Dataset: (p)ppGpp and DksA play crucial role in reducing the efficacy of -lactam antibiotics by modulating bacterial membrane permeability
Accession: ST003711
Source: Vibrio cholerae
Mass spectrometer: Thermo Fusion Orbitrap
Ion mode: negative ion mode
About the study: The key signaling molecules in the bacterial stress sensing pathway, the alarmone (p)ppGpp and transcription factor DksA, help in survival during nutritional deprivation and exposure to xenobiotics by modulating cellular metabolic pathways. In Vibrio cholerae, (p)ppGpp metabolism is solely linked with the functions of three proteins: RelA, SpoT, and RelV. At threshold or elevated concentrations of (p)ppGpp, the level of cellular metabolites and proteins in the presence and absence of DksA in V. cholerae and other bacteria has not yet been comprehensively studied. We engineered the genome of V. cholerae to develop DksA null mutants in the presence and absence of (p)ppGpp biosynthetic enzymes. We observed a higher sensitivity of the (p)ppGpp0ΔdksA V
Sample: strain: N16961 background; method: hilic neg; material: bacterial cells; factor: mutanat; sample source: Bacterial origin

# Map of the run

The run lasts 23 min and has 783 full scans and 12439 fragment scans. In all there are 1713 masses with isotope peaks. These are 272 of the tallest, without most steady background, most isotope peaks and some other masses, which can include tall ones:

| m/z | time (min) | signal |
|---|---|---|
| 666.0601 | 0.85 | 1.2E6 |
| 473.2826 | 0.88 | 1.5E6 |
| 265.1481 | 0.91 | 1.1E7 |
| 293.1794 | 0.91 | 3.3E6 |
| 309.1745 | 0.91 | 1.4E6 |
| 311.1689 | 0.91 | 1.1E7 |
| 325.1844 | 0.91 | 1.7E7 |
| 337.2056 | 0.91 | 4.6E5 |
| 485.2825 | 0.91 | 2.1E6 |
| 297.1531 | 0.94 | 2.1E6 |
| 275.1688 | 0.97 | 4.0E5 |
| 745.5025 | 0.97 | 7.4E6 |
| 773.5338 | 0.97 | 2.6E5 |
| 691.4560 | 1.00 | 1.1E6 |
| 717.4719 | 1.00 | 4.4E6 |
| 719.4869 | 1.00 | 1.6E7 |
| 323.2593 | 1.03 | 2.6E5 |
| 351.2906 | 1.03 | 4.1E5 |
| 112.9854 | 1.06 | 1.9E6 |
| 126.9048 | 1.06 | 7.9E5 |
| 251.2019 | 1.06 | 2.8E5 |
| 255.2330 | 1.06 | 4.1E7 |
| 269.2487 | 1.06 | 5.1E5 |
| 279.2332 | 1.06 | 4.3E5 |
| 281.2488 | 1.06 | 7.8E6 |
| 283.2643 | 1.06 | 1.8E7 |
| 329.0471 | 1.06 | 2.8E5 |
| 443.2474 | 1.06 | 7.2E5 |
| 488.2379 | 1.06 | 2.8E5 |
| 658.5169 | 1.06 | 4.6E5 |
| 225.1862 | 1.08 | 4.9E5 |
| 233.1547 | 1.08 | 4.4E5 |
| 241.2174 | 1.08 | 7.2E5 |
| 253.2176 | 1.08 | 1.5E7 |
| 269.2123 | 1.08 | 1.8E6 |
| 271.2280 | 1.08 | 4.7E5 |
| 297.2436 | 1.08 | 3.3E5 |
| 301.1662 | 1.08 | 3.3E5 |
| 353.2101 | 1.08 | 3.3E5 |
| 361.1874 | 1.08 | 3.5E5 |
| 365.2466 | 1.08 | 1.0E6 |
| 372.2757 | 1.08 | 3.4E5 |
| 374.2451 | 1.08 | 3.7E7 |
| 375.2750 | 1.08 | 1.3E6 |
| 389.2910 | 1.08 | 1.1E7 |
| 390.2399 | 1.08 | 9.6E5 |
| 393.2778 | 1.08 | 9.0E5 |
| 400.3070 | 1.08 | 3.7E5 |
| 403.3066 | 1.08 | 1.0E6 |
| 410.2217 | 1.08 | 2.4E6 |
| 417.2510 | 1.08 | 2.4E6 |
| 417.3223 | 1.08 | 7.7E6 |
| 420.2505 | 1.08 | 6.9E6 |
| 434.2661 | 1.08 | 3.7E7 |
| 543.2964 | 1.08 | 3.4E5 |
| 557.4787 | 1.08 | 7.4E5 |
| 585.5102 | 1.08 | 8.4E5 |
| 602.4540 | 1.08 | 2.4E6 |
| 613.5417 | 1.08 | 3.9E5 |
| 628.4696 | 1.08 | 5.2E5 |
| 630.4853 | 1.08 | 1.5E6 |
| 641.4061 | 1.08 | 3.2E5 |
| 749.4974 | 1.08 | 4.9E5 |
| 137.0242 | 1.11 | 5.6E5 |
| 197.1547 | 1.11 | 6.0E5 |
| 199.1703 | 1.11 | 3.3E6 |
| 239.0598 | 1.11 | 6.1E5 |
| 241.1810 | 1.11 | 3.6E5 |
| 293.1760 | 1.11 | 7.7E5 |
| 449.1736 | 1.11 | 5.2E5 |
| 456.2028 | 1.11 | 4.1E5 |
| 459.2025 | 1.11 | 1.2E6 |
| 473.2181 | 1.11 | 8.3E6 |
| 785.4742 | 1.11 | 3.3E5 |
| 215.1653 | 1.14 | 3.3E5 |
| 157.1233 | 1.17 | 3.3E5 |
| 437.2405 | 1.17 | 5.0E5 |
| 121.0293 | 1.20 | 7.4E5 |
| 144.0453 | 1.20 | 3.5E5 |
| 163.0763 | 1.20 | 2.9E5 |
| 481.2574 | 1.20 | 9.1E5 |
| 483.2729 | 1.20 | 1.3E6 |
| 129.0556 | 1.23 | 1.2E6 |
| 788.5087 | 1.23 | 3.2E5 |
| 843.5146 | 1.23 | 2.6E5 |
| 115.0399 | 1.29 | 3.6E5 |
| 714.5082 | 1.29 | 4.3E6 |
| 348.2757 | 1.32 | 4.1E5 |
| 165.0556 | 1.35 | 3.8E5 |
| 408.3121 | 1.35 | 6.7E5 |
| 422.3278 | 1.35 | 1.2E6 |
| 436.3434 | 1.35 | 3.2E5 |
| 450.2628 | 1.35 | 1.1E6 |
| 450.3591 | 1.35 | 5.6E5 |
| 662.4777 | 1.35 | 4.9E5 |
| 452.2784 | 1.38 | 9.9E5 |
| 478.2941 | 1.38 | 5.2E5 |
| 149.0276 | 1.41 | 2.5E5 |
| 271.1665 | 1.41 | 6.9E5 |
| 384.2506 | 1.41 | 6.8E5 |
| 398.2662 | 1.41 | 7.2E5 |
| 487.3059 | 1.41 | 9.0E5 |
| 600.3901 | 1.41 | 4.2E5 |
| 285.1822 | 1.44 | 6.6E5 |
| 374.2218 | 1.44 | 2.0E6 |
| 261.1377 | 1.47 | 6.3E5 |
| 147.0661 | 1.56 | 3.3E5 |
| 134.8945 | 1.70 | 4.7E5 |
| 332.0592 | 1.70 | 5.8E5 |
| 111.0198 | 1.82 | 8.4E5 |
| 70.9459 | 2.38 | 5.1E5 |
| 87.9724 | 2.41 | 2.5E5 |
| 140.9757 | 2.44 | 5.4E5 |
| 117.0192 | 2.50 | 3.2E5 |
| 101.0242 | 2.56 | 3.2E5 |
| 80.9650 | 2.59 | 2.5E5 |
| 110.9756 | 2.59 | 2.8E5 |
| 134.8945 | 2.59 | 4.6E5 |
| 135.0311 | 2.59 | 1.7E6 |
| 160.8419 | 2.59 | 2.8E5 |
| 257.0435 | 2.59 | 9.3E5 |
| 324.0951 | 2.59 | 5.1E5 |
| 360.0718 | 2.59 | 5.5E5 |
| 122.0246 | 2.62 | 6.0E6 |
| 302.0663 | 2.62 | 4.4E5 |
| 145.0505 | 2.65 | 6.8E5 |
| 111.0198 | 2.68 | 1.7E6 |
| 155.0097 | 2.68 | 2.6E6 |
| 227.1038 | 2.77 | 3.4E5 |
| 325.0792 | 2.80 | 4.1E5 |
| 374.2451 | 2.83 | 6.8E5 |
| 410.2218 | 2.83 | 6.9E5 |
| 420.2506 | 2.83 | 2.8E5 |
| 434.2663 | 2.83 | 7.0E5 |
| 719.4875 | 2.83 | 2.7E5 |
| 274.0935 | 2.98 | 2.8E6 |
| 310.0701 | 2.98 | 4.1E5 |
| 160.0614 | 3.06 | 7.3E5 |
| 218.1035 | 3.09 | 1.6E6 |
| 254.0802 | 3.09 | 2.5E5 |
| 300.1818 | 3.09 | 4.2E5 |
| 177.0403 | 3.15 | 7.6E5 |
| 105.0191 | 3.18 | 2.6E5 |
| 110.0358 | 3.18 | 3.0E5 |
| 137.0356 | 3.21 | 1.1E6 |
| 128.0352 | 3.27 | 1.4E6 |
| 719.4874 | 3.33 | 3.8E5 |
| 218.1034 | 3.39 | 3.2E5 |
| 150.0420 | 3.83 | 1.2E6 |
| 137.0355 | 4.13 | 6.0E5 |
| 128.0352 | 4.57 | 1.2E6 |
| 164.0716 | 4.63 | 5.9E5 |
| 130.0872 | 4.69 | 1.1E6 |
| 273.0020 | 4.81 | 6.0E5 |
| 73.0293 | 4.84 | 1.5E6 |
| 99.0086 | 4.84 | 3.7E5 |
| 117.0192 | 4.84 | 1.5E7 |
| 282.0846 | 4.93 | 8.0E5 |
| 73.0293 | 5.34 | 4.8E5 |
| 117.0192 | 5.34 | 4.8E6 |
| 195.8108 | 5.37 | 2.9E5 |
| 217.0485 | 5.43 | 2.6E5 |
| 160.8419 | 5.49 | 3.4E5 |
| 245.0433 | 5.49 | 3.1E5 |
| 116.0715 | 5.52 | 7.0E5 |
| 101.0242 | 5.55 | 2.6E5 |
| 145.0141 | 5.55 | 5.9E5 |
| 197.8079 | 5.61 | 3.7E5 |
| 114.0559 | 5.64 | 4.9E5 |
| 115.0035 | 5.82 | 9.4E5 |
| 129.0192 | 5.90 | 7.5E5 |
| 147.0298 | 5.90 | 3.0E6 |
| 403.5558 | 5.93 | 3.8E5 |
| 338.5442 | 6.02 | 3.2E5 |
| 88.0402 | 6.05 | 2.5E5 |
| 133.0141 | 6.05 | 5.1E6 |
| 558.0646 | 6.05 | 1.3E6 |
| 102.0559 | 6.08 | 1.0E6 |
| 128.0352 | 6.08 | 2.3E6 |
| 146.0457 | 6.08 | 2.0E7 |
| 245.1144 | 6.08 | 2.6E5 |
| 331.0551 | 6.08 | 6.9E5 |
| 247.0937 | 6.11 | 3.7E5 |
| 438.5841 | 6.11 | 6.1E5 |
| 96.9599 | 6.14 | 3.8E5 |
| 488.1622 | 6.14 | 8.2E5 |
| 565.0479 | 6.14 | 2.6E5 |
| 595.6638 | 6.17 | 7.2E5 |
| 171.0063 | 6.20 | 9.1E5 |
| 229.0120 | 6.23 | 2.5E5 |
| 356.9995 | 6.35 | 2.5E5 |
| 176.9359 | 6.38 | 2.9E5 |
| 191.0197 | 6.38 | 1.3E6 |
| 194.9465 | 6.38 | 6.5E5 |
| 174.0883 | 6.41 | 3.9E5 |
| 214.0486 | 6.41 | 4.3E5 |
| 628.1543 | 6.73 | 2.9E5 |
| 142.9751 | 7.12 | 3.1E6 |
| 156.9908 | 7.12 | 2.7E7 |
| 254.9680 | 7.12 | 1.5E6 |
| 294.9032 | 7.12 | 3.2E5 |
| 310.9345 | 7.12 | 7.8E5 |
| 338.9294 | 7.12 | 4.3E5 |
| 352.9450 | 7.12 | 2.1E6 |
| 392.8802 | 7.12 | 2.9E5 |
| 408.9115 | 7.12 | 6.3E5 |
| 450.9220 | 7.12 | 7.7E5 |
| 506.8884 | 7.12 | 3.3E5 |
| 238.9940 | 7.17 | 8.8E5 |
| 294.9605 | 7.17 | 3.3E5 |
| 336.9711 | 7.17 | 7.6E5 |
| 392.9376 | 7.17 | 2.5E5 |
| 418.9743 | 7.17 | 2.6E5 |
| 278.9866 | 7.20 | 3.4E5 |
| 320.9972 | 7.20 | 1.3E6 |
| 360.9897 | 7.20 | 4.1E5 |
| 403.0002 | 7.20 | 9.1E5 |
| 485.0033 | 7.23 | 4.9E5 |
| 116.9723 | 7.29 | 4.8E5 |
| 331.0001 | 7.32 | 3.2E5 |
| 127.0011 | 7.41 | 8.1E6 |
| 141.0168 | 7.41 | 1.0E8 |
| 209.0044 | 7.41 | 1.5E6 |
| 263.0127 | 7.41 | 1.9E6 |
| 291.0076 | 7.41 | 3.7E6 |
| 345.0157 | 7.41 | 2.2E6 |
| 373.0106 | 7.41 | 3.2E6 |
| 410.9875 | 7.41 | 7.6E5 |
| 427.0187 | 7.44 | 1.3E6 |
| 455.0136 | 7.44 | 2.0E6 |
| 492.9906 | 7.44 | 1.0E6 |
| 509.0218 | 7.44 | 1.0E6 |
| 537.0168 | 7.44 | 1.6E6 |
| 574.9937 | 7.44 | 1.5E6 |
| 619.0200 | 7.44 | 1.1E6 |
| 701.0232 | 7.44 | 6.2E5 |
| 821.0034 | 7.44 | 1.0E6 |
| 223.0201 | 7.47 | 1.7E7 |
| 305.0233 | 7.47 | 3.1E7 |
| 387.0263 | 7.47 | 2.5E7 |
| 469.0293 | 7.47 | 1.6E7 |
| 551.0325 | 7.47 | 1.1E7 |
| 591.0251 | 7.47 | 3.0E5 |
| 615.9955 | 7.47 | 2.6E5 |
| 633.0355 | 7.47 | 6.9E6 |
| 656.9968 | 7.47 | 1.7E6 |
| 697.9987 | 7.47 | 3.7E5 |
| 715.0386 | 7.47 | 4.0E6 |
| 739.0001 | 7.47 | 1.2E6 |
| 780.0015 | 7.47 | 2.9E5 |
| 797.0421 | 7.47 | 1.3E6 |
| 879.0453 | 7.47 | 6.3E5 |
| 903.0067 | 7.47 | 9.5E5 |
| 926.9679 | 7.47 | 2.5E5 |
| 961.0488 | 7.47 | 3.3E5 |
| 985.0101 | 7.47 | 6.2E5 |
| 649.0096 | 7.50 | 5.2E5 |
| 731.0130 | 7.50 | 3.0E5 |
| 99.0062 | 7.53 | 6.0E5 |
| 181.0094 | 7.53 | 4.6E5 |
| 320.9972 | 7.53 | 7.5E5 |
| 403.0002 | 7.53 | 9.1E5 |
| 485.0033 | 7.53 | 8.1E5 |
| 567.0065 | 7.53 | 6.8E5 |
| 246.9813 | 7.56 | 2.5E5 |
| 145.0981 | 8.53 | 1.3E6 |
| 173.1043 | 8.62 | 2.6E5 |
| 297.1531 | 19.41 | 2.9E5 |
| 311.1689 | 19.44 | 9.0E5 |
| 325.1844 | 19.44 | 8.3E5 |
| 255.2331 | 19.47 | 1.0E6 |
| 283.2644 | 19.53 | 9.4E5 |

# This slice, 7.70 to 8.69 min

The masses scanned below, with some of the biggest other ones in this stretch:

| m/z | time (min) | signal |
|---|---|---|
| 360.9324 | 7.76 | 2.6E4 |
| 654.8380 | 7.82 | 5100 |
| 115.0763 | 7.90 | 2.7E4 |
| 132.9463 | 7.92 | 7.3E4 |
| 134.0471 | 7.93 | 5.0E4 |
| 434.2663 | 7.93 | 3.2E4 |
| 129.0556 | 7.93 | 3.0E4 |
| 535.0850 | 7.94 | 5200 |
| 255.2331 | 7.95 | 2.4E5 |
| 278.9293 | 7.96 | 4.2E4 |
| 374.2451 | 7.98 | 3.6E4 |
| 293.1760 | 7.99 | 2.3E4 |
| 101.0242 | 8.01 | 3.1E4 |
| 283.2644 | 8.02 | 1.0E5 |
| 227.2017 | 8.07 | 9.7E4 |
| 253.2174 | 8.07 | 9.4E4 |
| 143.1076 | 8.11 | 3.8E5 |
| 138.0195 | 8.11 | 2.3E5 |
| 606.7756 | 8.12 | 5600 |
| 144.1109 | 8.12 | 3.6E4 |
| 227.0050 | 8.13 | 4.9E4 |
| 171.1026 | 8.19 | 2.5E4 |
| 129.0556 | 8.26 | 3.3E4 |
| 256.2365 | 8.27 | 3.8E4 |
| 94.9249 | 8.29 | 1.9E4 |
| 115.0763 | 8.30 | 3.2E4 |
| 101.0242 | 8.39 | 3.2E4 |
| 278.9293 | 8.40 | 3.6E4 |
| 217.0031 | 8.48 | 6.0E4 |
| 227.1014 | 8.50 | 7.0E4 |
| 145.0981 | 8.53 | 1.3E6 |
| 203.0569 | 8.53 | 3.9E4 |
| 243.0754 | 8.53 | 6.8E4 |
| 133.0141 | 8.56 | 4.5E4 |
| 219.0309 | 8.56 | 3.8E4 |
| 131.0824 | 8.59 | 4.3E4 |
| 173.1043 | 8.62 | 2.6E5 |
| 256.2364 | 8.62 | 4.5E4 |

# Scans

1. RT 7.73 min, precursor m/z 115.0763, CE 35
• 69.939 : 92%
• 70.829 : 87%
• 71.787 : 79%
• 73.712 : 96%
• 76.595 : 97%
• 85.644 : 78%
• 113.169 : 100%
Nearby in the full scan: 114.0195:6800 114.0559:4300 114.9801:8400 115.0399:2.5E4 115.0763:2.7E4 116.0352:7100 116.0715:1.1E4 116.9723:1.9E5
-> Tentative composition C6H11O2-. A better scan would help confirm this. Some main peaks are unassigned, so the spectrum may be mixed. The spectrum may be mixed.

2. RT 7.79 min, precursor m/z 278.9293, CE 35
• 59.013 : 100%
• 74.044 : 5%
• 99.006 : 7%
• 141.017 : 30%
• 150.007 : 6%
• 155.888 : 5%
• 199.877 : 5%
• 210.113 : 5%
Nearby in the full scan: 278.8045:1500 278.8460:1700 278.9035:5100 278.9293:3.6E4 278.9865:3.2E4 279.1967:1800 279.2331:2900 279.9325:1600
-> Reads as salt cluster ion (C4H6O8ClNaK-). The spectrum may be mixed.

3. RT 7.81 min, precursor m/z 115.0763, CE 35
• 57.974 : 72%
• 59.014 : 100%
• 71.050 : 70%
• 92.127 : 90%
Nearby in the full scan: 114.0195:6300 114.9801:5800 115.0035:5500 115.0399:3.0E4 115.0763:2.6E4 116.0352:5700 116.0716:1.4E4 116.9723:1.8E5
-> Tentative composition C6H11O2-. The spectrum may be mixed.
Assigned peaks:
- 59.014 C2H3O2- (loss of C4H8)
- 71.050 C4H7O- (loss of C2H4O)

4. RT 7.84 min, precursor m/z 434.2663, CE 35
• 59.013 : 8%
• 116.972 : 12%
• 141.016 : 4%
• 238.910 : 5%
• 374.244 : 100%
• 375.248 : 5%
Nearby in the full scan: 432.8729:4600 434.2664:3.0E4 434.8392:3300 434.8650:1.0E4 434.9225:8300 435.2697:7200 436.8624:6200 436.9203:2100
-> Tentative composition C23H36N3O5-. This spectrum alone may not be enough to confirm it.
Assigned peaks:
- 59.013 C2H3O2-
- 374.244 C21H32N3O3- (loss of C2H4O2)
Ranked candidates for C21H33N3O3 [M+CH3COO]-:
- CC(C)(C)C(=O)Nc1cc(NC(=O)C(C)(C)C)cc(NC(=O)C(C)(C)C)c1, p=0.31
- none of these, p=0.69

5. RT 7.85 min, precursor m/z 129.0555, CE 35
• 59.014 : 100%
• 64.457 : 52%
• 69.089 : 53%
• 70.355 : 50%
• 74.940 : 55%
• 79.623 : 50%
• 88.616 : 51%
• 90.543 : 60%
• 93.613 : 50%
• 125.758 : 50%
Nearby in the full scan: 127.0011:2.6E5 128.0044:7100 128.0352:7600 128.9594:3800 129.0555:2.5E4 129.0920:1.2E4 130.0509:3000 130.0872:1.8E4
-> The ion is C6H9O3-. A better scan would help confirm this. Some main peaks are unassigned, so the spectrum may be mixed.

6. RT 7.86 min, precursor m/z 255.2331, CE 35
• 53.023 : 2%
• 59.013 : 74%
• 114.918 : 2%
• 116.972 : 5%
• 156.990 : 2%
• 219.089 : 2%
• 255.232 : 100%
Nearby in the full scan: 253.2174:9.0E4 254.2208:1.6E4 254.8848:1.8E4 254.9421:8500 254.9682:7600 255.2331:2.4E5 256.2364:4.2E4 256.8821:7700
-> Ion C16H31O2-, likely [M-H]- of C16H32O2; structure open.
Assigned peaks:
- 59.013 C2H3O2-
- 255.232 C16H31O2- precursor
Ranked candidates for C16H32O2 [M-H]-:
- Palmitic acid, CCCCCCCCCCCCCCCC(=O)O, p=0.35
- Tetradecyl acetate, CCCCCCCCCCCCCCOC(C)=O, p=0.11
- none of these, p=0.54

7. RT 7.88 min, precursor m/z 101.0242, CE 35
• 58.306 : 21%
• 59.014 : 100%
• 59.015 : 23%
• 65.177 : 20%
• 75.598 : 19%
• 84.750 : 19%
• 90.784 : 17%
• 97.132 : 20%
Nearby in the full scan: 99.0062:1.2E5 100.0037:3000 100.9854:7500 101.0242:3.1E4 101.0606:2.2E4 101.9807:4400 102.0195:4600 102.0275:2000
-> The ion is C4H5O3-. A better scan would help confirm this. The spectrum may be mixed.

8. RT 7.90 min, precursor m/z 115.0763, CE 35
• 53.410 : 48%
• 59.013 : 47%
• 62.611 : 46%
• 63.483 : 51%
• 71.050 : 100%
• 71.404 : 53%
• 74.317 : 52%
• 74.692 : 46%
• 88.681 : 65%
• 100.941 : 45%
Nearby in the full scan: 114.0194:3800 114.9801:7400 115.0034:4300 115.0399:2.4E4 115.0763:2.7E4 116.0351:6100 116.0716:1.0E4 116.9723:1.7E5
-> Tentative composition C6H11O2-. Some main peaks are unassigned, so the spectrum may be mixed. The spectrum may be mixed.

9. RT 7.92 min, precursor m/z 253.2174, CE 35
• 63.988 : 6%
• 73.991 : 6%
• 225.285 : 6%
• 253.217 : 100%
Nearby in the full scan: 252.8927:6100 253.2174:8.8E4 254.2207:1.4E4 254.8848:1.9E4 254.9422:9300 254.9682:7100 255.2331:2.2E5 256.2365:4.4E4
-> Tentative composition C16H29O2-.

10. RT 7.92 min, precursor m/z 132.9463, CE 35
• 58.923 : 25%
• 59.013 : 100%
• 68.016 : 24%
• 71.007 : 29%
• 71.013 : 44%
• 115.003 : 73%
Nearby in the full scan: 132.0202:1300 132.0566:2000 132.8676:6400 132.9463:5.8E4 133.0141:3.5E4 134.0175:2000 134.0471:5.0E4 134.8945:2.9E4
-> Formula: undetermined. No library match.

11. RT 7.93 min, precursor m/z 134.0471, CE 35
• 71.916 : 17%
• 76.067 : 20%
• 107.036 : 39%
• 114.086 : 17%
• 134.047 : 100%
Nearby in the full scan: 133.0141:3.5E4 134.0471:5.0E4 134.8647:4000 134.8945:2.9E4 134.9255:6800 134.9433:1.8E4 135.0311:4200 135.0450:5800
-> The ion is C5H4N5-. A better scan would help confirm this.

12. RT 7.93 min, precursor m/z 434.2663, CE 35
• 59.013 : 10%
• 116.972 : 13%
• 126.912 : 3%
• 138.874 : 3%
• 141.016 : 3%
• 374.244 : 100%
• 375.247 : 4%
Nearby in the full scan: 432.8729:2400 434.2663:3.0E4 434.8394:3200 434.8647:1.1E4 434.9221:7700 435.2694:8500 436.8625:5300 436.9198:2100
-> Tentative composition C23H36N3O5-. This spectrum alone may not be enough to confirm it.
Assigned peaks:
- 59.013 C2H3O2-
- 374.244 C21H32N3O3- (loss of C2H4O2)
Ranked candidates for C21H33N3O3 [M+CH3COO]-:
- CC(C)(C)C(=O)Nc1cc(NC(=O)C(C)(C)C)cc(NC(=O)C(C)(C)C)c1, p=0.31
- none of these, p=0.69

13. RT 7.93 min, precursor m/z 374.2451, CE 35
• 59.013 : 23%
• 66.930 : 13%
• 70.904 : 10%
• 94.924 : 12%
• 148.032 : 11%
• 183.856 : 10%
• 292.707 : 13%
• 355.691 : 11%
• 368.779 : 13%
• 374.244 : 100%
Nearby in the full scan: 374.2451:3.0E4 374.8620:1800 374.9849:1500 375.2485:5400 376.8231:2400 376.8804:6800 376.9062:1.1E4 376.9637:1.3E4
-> Tentative composition C21H32N3O3-. This ion alone may not settle the call.

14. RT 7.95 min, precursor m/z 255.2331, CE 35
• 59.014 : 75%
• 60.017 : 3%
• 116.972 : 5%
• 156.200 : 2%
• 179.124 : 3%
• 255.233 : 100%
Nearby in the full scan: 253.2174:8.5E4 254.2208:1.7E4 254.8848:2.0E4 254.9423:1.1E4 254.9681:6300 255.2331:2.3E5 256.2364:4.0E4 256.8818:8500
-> Ion C16H31O2-, likely [M-H]- of C16H32O2; structure open.
Assigned peaks:
- 59.014 C2H3O2-
- 255.233 C16H31O2- precursor
Ranked candidates for C16H32O2 [M-H]-:
- Tetradecyl acetate, CCCCCCCCCCCCCCOC(C)=O, p=0.14
- tetradecan-2-yl acetate, CCCCCCCCCCCCC(C)OC(C)=O, p=0.04
- tetradecan-7-yl acetate, CCCCCCCC(CCCCCC)OC(C)=O, p=0.03
- none of these, p=0.79

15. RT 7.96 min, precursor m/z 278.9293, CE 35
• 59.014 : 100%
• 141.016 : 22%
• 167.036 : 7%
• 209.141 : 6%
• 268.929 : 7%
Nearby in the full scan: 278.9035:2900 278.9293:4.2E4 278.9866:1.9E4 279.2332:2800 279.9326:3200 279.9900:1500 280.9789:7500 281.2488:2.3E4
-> Reads as salt cluster ion (C4H6O8ClNaK-). A better scan would help confirm this.

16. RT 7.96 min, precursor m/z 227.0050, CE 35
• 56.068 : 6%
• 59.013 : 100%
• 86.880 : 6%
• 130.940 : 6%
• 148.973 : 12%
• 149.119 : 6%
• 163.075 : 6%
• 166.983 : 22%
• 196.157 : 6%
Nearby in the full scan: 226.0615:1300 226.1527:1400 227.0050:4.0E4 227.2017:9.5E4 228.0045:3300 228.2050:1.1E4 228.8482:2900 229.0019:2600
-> Tentative formulas, best first: C6H11O5S2- 0.10. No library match. The spectrum may be mixed.

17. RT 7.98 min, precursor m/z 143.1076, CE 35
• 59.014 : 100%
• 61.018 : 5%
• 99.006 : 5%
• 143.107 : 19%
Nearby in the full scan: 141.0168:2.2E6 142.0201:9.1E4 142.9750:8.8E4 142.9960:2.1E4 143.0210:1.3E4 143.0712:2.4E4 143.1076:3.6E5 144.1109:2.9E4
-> Ion C8H15O2-, likely [M-H]- of C8H16O2; structure open. A better scan would help confirm this.
Assigned peaks:
- 59.014 C2H3O2- (loss of C6H12)
- 143.107 C8H15O2- precursor
Ranked candidates for C8H16O2 [M-H]-:
- octanoate, CCCCCCCC(=O)O, p=0.27
- Hexyl acetate, CCCCCCOC(C)=O, p=0.03
- none of these, p=0.70

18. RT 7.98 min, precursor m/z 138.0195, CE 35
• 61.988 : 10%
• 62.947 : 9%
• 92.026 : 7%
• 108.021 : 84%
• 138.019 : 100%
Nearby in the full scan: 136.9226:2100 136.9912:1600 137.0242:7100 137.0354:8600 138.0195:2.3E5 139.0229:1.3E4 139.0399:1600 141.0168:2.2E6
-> The ion is C6H4NO3-.

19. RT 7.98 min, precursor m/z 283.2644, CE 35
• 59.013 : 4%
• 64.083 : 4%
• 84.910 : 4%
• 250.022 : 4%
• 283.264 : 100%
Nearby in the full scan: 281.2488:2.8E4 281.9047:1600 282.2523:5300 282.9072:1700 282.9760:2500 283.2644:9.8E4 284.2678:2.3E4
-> Tentative composition C18H35O2-.

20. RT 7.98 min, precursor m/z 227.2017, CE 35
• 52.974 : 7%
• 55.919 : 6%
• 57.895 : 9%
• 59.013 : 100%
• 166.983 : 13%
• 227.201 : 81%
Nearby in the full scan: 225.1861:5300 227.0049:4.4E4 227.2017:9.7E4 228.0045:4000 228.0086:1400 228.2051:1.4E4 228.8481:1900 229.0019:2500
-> Ion C14H27O2-, likely [M-H]- of C14H28O2; structure open.
Assigned peaks:
- 59.013 C2H3O2-
- 227.201 C14H27O2- precursor
Ranked candidates for C14H28O2 [M-H]-:
- Dodecyl acetate, CCCCCCCCCCCCOC(C)=O, p=0.25
- none of these, p=0.75

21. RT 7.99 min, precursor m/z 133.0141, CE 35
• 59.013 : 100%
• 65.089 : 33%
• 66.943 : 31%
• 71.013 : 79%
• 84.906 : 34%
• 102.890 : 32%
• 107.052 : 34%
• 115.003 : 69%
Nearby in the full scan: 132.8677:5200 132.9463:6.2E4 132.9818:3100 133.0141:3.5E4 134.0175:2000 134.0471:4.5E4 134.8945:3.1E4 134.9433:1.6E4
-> The ion is C4H5O5-. A better scan would help confirm this. The spectrum may be mixed.
Assigned peaks:
- 59.013 C2H3O2- (loss of C2H2O3)
- 71.013 C3H3O2- (loss of CH2O3)
- 115.003 C4H3O4- (loss of H2O)

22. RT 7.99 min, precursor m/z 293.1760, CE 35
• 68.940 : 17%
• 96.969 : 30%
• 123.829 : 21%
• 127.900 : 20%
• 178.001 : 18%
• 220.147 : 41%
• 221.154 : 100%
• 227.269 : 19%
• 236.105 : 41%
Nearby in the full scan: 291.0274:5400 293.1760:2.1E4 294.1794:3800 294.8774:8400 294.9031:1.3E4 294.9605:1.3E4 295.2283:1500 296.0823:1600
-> The ion is C17H25O4-. A better scan would help confirm this.
Assigned peaks:
- 220.147 C14H20O2-•
- 221.154 C14H21O2- (loss of C3H4O2)
- 236.105 C13H16O4-•

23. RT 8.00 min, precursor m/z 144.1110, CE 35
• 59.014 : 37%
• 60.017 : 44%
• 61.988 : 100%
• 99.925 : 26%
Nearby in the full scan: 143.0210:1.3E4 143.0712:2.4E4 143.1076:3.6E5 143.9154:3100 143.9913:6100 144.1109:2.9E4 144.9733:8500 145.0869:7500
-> Tentative composition C8H15O2-. The selected precursor is its M+1 isotope peak.

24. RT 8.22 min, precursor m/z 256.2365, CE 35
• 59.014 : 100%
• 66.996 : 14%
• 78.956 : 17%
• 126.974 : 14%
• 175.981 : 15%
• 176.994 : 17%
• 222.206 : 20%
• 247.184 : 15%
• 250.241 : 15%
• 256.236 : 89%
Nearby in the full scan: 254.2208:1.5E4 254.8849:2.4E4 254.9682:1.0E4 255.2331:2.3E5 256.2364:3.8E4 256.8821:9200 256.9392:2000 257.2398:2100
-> The ion is C16H31O2-. The selected precursor is its M+1 isotope peak.

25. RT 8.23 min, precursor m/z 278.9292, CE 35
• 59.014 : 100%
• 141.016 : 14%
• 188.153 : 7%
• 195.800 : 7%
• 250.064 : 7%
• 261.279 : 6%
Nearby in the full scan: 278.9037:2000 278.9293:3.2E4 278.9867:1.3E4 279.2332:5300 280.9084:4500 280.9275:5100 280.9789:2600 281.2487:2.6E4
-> Reads as salt cluster ion (C4H6O8ClNaK-). A better scan would help confirm this.

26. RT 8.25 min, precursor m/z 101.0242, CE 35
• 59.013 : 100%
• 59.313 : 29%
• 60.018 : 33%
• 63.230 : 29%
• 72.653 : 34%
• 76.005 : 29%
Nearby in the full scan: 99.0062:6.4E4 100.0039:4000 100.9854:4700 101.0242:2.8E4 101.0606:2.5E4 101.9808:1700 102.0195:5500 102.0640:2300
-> Tentative composition C4H5O3-. A better scan would help confirm this. Some main peaks are unassigned, so the spectrum may be mixed. The spectrum may be mixed.

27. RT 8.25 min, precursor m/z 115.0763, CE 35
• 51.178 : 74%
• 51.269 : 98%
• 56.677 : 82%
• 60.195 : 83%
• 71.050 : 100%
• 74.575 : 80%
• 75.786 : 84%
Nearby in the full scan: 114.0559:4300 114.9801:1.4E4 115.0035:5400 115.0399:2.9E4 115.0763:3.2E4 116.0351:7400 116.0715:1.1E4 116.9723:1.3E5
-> The ion is C6H11O2-. A better scan would help confirm this. Some main peaks are unassigned, so the spectrum may be mixed. The spectrum may be mixed.

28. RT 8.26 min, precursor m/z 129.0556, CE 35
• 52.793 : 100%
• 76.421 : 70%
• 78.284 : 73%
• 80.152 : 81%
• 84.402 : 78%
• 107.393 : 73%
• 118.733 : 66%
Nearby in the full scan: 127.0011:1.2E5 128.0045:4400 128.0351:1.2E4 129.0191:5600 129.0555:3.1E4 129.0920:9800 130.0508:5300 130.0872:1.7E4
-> Tentative composition C6H9O3-. A better scan would help confirm this. Some main peaks are unassigned, so the spectrum may be mixed.

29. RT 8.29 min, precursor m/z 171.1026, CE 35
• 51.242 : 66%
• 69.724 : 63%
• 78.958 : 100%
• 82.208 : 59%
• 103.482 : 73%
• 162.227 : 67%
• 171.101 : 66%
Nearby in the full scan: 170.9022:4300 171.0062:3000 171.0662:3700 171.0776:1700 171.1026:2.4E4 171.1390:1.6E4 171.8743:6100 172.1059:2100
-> Tentative composition C9H15O3-. A better scan would help confirm this. Some main peaks are unassigned, so the spectrum may be mixed. The spectrum may be mixed.

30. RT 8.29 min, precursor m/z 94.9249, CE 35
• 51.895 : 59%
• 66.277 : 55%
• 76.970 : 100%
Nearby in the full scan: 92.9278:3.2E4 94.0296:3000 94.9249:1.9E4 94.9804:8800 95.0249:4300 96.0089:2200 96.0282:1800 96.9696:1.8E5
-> Likely inorganic or metal-containing ion. A better scan would help confirm this.

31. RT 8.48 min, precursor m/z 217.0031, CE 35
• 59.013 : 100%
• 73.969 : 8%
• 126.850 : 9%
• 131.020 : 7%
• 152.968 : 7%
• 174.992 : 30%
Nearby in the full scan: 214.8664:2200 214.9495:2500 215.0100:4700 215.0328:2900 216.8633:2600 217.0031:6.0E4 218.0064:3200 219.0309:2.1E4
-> Losses from the precursor: C2H2O to 174.992. Formula: undetermined. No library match.

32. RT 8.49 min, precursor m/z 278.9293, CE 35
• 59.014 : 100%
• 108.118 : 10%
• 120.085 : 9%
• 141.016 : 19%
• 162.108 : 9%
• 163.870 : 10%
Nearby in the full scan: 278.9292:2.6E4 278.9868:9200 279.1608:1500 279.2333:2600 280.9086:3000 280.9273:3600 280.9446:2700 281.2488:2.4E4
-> Reads as salt cluster ion (C4H6O8ClNaK-). A better scan would help confirm this.

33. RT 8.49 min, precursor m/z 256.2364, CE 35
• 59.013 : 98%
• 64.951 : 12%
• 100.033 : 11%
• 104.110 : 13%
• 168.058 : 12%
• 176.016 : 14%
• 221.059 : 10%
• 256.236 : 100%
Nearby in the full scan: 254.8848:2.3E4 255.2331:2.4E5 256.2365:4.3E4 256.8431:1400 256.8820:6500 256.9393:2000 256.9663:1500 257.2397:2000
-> Ion C16H31O2-, likely [M-H]- of C16H32O2; structure open. The selected precursor is its M+1 isotope peak.

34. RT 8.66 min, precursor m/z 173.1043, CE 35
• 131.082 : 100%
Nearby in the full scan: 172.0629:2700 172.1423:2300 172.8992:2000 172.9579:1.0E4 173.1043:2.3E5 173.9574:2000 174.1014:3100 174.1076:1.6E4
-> Ion C6H13N4O2-, likely [M-H]- of C6H14N4O2; structure open.
Assigned peaks:
- 131.082 C5H11N2O2- (loss of CH2N2)
Ranked candidates for C6H14N4O2 [M-H]-:
- Arginine, NC(N)=NCCCC(N)C(=O)O, p=0.32
- none of these, p=0.68

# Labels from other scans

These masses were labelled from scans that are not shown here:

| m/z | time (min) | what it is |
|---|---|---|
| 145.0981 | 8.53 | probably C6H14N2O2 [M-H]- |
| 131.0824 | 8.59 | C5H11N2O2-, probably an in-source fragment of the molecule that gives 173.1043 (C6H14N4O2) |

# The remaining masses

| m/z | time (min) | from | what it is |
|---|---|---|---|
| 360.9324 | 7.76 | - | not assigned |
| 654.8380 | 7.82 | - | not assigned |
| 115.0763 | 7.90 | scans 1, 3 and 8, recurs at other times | tentatively C6H11O2- (the spectrum may be mixed) (perhaps background, or a peak's tail) |
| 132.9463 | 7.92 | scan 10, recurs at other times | not assigned (perhaps background, or a peak's tail) |
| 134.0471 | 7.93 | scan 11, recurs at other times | probably C5H4N5- (perhaps background, or a peak's tail) |
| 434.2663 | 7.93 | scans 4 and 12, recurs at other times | tentatively C23H36N3O5- (perhaps background, or a peak's tail) |
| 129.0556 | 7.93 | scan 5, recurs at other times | probably C6H9O3- (the spectrum may be mixed) (perhaps background, or a peak's tail) |
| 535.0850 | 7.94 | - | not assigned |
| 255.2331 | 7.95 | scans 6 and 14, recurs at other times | probably C16H32O2 [M-H]- (perhaps background, or a peak's tail) |
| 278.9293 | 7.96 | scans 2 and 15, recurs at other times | probably a salt cluster ion (perhaps background, or a peak's tail) |
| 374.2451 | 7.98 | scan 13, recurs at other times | tentatively C21H32N3O3- (perhaps background, or a peak's tail) |
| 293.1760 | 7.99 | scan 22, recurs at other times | probably C17H25O4- (perhaps background, or a peak's tail) |
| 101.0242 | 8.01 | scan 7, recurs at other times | probably C4H5O3- (the spectrum may be mixed) (perhaps background, or a peak's tail) |
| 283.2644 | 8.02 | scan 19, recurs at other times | tentatively C18H35O2- (perhaps background, or a peak's tail) |
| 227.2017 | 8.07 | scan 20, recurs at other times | probably C14H28O2 [M-H]- (perhaps background, or a peak's tail) |
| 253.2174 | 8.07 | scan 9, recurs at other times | tentatively C16H29O2- (perhaps background, or a peak's tail) |
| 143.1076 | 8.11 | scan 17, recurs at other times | probably C8H16O2 [M-H]- (perhaps background, or a peak's tail) |
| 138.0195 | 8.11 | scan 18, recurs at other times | probably C6H4NO3- (perhaps background, or a peak's tail) |
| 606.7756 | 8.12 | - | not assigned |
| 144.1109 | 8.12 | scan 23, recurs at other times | perhaps an isotope peak of C8H15O2- (perhaps background, or a peak's tail) |
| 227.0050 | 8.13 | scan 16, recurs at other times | not assigned (perhaps background, or a peak's tail) |
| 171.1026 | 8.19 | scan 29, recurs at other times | tentatively C9H15O3- (the spectrum may be mixed) (perhaps background, or a peak's tail) |
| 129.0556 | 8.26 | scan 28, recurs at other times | tentatively C6H9O3- (the spectrum may be mixed) (perhaps background, or a peak's tail) |
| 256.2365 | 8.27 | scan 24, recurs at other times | perhaps an isotope peak of C16H31O2- (perhaps background, or a peak's tail) |
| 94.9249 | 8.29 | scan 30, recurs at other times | probably an inorganic or metal-containing ion (perhaps background, or a peak's tail) |
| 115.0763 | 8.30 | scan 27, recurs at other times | probably C6H11O2- (the spectrum may be mixed) (perhaps background, or a peak's tail) |
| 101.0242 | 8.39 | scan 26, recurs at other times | tentatively C4H5O3- (the spectrum may be mixed) (perhaps background, or a peak's tail) |
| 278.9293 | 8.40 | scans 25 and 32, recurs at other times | probably a salt cluster ion (perhaps background, or a peak's tail) |
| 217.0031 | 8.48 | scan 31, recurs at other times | not assigned (perhaps background, or a peak's tail) |
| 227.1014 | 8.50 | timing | probably [M-H+CH3COONa]- of the molecule that gives 145.0981 (C6H14N2O2) |
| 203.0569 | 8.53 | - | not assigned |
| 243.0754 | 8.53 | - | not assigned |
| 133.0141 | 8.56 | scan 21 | probably C4H5O5- (the spectrum may be mixed) |
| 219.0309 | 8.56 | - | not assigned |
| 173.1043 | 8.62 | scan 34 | probably C6H14N4O2 [M-H]- |
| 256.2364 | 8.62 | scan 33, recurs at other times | perhaps an isotope peak of C16H31O2- (perhaps background, or a peak's tail) |

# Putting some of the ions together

- At 8.53 min, 2 masses probably come from one molecule, C6H14N2O2: 145.0981 [M-H]- and 227.1014 [M-H+CH3COONa]-.
- At 8.62 min, 2 masses probably come from one molecule, C6H14N4O2: 173.1043 [M-H]- and 131.0824 fragment.